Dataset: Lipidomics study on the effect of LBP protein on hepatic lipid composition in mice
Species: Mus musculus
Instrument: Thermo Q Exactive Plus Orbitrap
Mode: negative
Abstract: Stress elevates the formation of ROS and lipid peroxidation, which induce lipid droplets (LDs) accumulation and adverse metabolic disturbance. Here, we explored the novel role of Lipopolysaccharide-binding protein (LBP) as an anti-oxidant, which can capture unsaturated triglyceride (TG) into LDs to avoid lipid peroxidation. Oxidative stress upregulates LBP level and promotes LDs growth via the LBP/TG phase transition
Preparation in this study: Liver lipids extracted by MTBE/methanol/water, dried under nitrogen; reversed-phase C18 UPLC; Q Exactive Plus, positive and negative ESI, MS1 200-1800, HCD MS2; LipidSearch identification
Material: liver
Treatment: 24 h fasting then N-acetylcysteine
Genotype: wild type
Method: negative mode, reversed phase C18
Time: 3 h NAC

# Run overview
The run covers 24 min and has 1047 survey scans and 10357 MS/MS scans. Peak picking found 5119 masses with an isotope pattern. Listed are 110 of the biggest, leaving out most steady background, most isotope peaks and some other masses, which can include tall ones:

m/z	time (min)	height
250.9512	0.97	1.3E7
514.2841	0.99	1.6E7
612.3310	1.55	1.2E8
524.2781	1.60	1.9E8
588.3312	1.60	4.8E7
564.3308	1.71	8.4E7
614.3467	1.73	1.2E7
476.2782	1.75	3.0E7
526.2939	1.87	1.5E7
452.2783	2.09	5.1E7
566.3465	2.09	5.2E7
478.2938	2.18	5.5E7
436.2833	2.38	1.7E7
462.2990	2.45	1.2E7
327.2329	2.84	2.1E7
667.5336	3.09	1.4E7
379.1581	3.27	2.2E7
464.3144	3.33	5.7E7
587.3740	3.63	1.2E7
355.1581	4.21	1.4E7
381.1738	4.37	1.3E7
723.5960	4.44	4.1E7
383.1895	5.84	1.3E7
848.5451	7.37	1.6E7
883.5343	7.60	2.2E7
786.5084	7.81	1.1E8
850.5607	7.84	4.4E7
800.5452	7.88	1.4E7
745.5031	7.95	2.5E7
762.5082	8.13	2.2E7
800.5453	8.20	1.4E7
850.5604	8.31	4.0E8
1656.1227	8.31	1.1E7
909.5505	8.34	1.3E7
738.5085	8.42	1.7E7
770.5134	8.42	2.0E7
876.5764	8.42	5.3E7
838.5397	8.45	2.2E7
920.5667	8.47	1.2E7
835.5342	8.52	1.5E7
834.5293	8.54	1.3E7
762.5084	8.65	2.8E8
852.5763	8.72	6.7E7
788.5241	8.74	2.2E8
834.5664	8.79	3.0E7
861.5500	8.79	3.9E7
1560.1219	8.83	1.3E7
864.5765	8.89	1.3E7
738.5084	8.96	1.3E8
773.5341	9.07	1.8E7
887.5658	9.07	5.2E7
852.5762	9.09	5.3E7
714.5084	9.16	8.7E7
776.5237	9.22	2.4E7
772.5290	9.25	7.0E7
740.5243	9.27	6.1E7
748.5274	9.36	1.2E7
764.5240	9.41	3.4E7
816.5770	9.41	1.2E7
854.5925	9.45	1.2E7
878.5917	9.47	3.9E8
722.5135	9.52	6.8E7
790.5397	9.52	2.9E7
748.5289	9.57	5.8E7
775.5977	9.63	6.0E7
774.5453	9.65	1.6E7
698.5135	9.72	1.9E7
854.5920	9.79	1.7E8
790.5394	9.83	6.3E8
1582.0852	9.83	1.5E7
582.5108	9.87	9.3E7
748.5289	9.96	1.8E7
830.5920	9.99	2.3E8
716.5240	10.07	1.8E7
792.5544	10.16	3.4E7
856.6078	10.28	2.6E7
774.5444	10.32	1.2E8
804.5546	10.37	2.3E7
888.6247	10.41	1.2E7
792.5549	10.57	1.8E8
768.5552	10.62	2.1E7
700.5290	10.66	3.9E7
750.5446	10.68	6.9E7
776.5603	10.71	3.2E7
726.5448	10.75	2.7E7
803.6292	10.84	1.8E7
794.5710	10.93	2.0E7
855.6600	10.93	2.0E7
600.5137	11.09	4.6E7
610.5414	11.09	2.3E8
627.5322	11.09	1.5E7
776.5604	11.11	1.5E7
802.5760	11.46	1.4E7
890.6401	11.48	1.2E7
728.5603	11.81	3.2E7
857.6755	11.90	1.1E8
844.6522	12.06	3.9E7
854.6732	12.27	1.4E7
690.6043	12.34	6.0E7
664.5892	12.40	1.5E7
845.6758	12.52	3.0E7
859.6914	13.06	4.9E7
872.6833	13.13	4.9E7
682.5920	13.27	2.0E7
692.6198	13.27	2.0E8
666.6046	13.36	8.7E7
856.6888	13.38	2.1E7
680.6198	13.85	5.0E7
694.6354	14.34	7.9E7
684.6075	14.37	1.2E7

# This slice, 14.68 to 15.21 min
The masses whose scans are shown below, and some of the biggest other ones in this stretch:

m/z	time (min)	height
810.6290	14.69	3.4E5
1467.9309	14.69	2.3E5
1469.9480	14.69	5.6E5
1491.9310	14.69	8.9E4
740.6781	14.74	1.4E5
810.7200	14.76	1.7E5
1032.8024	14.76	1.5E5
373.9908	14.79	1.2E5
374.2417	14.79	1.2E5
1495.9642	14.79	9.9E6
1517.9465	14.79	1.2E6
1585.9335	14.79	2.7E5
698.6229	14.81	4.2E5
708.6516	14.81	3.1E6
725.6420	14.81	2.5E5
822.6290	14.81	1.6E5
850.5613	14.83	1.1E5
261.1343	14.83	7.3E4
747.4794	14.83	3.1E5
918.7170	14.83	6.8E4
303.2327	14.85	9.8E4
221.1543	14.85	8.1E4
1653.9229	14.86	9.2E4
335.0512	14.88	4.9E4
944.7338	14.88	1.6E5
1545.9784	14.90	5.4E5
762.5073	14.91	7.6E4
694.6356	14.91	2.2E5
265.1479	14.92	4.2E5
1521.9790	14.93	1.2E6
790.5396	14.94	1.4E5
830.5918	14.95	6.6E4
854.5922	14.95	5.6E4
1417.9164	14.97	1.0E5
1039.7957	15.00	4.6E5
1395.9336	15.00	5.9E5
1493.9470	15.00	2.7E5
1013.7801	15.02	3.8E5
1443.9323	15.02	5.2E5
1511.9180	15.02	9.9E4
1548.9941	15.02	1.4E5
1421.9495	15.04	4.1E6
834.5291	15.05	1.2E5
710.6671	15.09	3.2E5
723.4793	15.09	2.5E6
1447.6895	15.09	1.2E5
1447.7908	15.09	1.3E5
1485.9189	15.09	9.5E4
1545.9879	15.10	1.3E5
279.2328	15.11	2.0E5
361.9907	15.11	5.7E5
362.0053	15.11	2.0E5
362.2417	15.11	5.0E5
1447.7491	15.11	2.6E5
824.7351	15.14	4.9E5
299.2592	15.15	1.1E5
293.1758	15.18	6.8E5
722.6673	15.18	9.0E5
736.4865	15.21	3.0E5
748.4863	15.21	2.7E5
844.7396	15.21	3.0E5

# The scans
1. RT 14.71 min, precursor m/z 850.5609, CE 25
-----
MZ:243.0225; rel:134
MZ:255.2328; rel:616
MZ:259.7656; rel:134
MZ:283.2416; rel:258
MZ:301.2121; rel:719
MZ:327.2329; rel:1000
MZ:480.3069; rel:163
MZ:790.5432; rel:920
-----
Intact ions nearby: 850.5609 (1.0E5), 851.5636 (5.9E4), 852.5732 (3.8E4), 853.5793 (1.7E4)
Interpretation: The fragments point to phosphatidylcholine: PC 16:0_22:6, C46H80NO8P, [M+HCOO]-.
Assigned peaks: 255.2328 C16H31O2- | 327.2329 C22H31O2-

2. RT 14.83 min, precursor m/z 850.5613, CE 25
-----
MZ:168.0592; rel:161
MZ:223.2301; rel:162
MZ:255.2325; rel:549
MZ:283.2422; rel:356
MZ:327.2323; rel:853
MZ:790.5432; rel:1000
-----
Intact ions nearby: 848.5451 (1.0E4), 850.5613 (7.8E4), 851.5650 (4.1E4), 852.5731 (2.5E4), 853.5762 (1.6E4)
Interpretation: Level 3: PC 16:0_22:6 | C46H80NO8P | [M+HCOO]-.
Assigned peaks: 255.2325 C16H31O2- | 283.2422 C21H31- | 327.2323 C22H31O2-

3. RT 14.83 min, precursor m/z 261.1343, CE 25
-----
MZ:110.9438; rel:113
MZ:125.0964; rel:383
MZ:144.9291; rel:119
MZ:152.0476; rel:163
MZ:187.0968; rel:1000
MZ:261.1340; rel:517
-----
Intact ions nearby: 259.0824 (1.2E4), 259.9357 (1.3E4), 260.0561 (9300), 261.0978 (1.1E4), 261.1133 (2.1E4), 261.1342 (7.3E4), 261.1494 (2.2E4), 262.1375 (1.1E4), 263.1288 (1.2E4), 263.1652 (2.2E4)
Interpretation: Tentative composition C12H21O6-.
Assigned peaks: 125.0964 C8H13O- | 187.0968 C9H15O4- (loss of C3H6O2) | 261.1340 precursor

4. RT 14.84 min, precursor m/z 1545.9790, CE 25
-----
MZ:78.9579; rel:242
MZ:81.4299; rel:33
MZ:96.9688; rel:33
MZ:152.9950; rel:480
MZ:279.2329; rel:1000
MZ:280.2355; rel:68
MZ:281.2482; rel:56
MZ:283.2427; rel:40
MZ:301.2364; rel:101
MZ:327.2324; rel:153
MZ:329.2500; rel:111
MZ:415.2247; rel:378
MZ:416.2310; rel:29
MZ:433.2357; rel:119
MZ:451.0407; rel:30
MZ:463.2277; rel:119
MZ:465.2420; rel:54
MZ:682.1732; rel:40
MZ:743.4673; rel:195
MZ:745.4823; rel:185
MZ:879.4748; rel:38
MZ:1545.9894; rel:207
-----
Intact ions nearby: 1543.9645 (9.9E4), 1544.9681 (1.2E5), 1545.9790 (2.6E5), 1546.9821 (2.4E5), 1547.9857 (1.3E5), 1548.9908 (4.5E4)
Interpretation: Tentative composition C89H143O17P2-.
Assigned peaks: 152.9950 C3H6O5P- | 279.2329 C18H31O2- | 281.2482 C18H33O2- | 283.2427 C21H31- | 327.2324 C22H31O2- | 415.2247 C21H36O6P- | 433.2357 C21H38O7P- | 463.2277 C32H31O3- | 1545.9894 precursor

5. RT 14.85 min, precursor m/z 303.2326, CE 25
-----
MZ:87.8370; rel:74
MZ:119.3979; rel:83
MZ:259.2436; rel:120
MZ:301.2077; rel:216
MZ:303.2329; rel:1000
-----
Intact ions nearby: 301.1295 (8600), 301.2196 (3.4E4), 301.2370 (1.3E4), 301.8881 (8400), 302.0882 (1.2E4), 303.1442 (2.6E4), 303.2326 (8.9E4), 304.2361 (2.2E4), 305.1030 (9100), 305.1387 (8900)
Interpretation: Tentative composition C20H31O2-. A better scan would help confirm this.

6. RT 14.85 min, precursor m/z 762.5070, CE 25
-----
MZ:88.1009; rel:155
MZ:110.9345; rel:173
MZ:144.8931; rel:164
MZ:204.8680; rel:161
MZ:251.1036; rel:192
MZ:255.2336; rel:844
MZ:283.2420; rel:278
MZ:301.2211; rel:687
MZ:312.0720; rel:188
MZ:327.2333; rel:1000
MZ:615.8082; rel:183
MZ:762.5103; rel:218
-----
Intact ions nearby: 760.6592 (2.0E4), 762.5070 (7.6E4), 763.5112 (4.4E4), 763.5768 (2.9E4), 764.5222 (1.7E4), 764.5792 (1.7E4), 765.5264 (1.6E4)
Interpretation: Likely the lipid PE 38:6 (C43H74NO8P, [M-H]-).
Assigned peaks: 255.2336 C16H31O2- | 283.2420 C21H31- | 327.2333 C22H31O2- | 762.5103 precursor

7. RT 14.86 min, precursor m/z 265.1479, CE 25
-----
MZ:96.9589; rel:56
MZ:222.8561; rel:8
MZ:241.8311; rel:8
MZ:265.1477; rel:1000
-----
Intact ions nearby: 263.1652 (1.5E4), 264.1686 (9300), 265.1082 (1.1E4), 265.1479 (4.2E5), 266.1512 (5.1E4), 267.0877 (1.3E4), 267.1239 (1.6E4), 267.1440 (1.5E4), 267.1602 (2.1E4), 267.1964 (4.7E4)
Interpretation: Tentative composition C12H25O4S-.

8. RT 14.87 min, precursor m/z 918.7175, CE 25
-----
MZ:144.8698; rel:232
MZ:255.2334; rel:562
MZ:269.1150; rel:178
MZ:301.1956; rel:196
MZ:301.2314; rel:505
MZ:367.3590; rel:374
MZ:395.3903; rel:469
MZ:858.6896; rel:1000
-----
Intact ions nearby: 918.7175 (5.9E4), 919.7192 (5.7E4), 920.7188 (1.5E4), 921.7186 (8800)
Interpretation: Ion formula C51H101NO10P-; adduct and structure open.

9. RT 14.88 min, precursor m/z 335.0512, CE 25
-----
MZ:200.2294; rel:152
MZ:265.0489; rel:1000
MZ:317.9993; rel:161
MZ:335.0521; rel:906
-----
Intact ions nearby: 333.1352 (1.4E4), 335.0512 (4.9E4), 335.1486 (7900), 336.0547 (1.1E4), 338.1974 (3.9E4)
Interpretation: Tentatively Bisphenol AF, Oc1ccc(C(c2ccc(O)cc2)(C(F)(F)F)C(F)(F)F)cc1 (C15H10F6O2, [M-H]-).
Assigned peaks: 265.0489 C14H8F3O2- (loss of CHF3) | 335.0521 precursor
Candidates for C15H10F6O2 [M-H]-, with the chance of each: Bisphenol AF, Oc1ccc(C(c2ccc(O)cc2)(C(F)(F)F)C(F)(F)F)cc1, p=58% | Oc1ccccc1C(c1ccccc1O)(C(F)(F)F)C(F)(F)F, p=4% | none of these, p=38%

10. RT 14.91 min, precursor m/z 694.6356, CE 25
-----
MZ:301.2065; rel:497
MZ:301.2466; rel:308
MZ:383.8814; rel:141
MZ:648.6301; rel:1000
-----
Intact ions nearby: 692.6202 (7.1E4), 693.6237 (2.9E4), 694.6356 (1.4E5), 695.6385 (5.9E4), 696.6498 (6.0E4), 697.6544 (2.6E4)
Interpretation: Ion formula C43H84NO5-; adduct and structure open.
Assigned peaks: 648.6301 C42H82NO3- (loss of CH2O2)

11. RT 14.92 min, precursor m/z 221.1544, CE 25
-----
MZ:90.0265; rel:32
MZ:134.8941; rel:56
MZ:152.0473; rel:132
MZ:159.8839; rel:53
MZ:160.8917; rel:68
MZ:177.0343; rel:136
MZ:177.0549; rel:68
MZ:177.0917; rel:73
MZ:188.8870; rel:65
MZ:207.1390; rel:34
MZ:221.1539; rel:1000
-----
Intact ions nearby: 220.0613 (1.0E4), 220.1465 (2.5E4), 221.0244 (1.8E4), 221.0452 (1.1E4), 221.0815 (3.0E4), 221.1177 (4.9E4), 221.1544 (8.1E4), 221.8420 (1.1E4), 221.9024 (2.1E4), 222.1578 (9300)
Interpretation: Ion formula C14H21O2-; adduct and structure open. Possibly formed in the source. The spectrum may be mixed.

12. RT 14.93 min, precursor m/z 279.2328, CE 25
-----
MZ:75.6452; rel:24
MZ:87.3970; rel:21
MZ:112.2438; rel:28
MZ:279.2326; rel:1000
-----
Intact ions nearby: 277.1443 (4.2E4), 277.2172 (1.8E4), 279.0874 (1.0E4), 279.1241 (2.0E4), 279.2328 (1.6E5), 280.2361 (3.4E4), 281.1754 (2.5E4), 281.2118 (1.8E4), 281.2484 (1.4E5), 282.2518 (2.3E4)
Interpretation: Tentative composition C18H31O2-. Possibly formed in the source.

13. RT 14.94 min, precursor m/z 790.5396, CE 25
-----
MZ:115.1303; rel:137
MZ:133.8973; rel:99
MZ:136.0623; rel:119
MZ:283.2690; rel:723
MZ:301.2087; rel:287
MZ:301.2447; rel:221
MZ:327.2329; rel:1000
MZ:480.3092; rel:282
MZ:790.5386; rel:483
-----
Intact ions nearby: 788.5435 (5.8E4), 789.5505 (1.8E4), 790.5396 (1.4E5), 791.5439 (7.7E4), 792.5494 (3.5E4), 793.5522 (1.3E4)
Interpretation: C45H77NO8P-; most likely C45H78NO8P as [M-H]-. No structure assigned.
Assigned peaks: 136.0623 C4H10NO4- | 327.2329 C22H31O2- | 480.3092 C23H47NO7P- | 790.5386 precursor

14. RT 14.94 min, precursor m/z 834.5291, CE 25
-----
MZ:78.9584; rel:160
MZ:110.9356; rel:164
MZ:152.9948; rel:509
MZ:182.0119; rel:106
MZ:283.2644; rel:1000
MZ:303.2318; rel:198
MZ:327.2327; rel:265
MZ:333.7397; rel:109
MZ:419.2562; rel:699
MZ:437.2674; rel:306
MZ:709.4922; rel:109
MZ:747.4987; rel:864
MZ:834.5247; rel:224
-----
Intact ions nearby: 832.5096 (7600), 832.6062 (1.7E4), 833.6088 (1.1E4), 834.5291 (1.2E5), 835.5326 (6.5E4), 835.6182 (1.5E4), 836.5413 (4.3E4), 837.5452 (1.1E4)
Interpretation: Fragments are those of a phosphatidylserine. Mass fits PS 18:0_22:6, C46H78NO10P, as [M-H]-.
Assigned peaks: 78.9584 O3P- | 152.9948 C3H6O5P- | 283.2644 C18H35O2- | 303.2318 C20H31O2- | 327.2327 C22H31O2- | 419.2562 C21H40O6P- | 437.2674 C21H42O7P- | 709.4922 C43H67NO7-• | 834.5247 precursor

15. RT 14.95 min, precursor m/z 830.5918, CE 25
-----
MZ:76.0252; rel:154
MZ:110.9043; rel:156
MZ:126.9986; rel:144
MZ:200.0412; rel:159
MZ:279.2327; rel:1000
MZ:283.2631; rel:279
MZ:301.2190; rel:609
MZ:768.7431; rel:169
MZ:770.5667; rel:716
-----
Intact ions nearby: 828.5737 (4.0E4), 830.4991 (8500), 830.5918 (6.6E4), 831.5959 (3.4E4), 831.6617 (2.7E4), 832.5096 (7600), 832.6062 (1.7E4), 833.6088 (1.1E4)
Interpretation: Fragments are those of a phosphatidylcholine. Mass fits PC 18:0_18:2, C44H84NO8P, as [M+HCOO]-.
Assigned peaks: 279.2327 C18H31O2- | 283.2631 C18H35O2-

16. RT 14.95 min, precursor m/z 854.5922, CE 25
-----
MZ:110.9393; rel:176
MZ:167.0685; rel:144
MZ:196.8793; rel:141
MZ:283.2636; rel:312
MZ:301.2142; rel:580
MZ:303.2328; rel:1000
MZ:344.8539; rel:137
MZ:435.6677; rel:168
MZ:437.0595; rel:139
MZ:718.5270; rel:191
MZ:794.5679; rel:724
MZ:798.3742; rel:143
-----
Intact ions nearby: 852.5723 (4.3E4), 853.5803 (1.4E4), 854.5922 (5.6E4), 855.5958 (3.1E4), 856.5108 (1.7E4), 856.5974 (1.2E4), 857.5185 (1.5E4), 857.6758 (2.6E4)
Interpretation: The fragments point to phosphatidylcholine: PC 18:0_20:4, C46H84NO8P, [M+HCOO]-.
Assigned peaks: 283.2636 C18H35O2- | 303.2328 C20H31O2- | 794.5679 C45H81NO8P- (loss of C2H4O2)

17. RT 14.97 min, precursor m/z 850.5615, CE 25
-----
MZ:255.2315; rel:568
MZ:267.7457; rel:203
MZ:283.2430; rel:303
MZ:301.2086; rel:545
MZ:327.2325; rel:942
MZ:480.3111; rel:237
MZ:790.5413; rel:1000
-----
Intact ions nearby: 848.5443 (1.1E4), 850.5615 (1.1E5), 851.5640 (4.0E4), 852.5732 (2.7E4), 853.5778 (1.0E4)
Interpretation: phosphatidylcholine; PC 16:0_22:6; C46H80NO8P; [M+HCOO]-.
Assigned peaks: 283.2430 C21H31- | 327.2325 C22H31O2- | 480.3111 C30H42NO4-

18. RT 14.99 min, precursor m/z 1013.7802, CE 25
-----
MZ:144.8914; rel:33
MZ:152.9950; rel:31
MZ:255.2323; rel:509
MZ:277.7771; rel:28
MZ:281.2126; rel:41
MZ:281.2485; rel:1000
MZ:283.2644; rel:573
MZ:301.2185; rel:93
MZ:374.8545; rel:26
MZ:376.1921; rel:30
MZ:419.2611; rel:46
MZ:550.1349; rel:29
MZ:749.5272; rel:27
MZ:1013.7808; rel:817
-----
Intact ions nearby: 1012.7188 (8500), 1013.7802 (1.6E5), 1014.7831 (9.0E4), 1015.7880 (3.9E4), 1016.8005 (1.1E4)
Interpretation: C58H110O11P-; most likely C58H111O11P as [M-H]-. No structure assigned.
Assigned peaks: 255.2323 C16H31O2- | 281.2126 C17H29O3- | 281.2485 C18H33O2- | 283.2644 C18H35O2- | 1013.7808 precursor
Candidates for C58H111O11P [M-H]-, with the chance of each: CCCCCCCCC=CCCCCCCCC(=O)OC(COC(=O)CCCCCCCCCCCCCCC)COP(=O)(O)OCC(CO)OC(=O)CCCCCCCCCCCCCCCCC, p=18% | CCCCCCCCC=CCCCCCCCC(=O)OC(COC(=O)CCCCCCCCCCCCCCCCC)COP(=O)(O)OCC(CO)OC(=O)CCCCCCCCCCCCCCC, p=17% | none of these, p=65%

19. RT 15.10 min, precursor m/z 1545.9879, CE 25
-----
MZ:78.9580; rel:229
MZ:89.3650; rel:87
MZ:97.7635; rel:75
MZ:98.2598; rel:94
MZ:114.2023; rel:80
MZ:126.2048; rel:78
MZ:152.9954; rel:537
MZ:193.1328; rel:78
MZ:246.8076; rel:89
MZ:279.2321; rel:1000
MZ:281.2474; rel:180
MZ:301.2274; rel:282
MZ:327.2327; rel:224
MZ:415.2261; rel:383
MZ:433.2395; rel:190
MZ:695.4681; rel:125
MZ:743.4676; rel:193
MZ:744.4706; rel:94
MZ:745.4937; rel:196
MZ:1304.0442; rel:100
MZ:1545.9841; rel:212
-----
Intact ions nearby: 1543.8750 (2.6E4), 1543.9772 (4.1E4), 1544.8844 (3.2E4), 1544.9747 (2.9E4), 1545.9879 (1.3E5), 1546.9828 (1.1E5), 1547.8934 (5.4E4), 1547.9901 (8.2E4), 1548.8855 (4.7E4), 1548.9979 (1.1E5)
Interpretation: Tentative composition C89H143O17P2-.
Assigned peaks: 78.9580 O3P- | 152.9954 C3H6O5P- | 279.2321 C18H31O2- | 281.2474 C18H33O2- | 327.2327 C22H31O2- | 415.2261 C21H36O6P- | 1304.0442 C85H139O9- | 1545.9841 precursor

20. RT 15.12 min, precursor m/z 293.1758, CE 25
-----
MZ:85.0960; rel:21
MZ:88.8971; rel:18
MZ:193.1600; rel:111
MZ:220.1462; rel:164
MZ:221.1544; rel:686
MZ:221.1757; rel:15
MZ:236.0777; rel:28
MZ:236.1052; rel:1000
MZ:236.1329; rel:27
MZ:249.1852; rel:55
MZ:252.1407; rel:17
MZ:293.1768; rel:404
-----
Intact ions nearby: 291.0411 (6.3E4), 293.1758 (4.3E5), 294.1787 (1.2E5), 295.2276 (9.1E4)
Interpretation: Ion formula C17H25O4-; adduct and structure open.
Assigned peaks: 193.1600 C13H21O- | 220.1462 C14H20O2-• | 221.1544 C14H21O2- (loss of C3H4O2) | 236.1052 C13H16O4-• | 249.1852 C16H25O2- (loss of CO2) | 293.1768 precursor

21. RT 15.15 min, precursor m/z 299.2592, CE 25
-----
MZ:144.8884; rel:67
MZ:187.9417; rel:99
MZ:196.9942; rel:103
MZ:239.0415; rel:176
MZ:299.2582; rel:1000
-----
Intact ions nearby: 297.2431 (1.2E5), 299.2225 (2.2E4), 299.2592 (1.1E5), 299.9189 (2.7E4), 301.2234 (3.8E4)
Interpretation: Tentative composition C18H35O3-.

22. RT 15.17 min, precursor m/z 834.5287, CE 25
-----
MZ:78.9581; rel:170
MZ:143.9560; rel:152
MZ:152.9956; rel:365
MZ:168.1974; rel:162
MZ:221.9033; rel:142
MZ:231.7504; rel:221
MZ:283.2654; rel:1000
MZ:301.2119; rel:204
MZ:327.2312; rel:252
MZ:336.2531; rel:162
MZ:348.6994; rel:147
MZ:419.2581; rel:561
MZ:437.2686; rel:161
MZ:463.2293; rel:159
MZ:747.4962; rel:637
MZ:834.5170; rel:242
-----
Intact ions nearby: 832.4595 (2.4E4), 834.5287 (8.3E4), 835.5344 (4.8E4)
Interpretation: PS 18:0_22:6, C46H78NO10P, [M-H]-; phosphatidylserine by its class-specific fragments.
Assigned peaks: 78.9581 O3P- | 152.9956 C3H6O5P- | 327.2312 C15H36O5P- | 336.2531 C20H34NO3- | 419.2581 C28H35O3- | 437.2686 C28H37O4- | 747.4962 C43H72O8P- (loss of C3H5NO2)

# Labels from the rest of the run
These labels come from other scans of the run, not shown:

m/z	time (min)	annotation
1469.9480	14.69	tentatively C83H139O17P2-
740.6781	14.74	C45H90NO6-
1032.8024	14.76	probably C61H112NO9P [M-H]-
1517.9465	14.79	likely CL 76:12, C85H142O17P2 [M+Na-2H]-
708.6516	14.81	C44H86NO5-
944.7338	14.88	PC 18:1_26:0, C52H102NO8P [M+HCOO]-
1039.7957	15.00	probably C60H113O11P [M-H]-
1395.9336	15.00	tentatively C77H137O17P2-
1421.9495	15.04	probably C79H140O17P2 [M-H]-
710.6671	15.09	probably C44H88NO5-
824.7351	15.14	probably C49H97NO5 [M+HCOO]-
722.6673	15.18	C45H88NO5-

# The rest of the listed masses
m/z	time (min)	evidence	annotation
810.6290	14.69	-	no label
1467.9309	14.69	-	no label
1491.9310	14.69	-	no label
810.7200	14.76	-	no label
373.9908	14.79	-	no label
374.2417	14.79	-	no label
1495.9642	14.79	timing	probably [M-H]- of the molecule that gives 1517.9465 (likely CL 76:12)
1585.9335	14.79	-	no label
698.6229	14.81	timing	probably [M+Cl]- of the molecule that gives 708.6516 (C43H85NO3)
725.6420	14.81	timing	probably [M+NO3]- of the molecule that gives 708.6516 (C43H85NO3)
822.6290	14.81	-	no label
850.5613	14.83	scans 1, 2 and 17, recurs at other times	PC 16:0_22:6, C46H80NO8P [M+HCOO]- (perhaps background, or a peak's tail)
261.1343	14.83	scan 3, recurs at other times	tentatively C12H21O6- (perhaps background, or a peak's tail)
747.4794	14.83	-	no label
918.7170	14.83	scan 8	probably C51H101NO10P-
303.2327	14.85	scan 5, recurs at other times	tentatively C20H31O2- (perhaps background, or a peak's tail)
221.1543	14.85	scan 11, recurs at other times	probably C14H21O2- (the spectrum may be mixed) (perhaps background, or a peak's tail)
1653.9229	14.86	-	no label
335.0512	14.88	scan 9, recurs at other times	tentatively Bisphenol AF, C15H10F6O2 [M-H]-, usually a lab contaminant (perhaps background, or a peak's tail)
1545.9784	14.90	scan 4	tentatively C89H143O17P2-
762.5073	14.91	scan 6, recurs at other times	likely PE 38:6, C43H74NO8P [M-H]- (perhaps background, or a peak's tail)
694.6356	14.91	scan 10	C43H84NO5-
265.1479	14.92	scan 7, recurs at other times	tentatively C12H25O4S- (perhaps background, or a peak's tail)
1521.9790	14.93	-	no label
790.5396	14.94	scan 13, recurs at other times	probably C45H78NO8P [M-H]- (perhaps background, or a peak's tail)
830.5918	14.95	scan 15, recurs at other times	PC 18:0_18:2, C44H84NO8P [M+HCOO]- (perhaps background, or a peak's tail)
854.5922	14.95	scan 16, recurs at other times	PC 18:0_20:4, C46H84NO8P [M+HCOO]- (perhaps background, or a peak's tail)
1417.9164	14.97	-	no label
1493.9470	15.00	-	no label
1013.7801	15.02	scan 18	probably C58H111O11P [M-H]-
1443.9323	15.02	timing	probably [M+Na-2H]- of the molecule that gives 1421.9495 (C79H140O17P2)
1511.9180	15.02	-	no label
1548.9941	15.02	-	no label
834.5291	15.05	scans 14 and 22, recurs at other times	PS 18:0_22:6, C46H78NO10P [M-H]- (perhaps background, or a peak's tail)
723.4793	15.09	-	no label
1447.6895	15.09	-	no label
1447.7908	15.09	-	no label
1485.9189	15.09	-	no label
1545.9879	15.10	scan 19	tentatively C89H143O17P2-
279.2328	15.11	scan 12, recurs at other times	tentatively C18H31O2- (perhaps background, or a peak's tail)
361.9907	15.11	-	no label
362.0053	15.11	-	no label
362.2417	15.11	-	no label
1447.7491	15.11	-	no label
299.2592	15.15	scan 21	tentatively C18H35O3-
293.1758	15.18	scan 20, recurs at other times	C17H25O4- (perhaps background, or a peak's tail)
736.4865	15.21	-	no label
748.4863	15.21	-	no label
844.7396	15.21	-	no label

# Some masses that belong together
- At 14.79 min, 2 masses probably come from one molecule, likely CL 76:12 (C85H142O17P2): 1517.9465 [M+Na-2H]- and 1495.9642 [M-H]-.
- At 14.81 min, 3 masses probably come from one molecule, C43H85NO3: 708.6516 [M+HCOO]-, 698.6229 [M+Cl]- and 725.6420 [M+NO3]-.
- At 15.04 min, 2 masses probably come from one molecule, C79H140O17P2: 1421.9495 [M-H]- and 1443.9323 [M+Na-2H]-.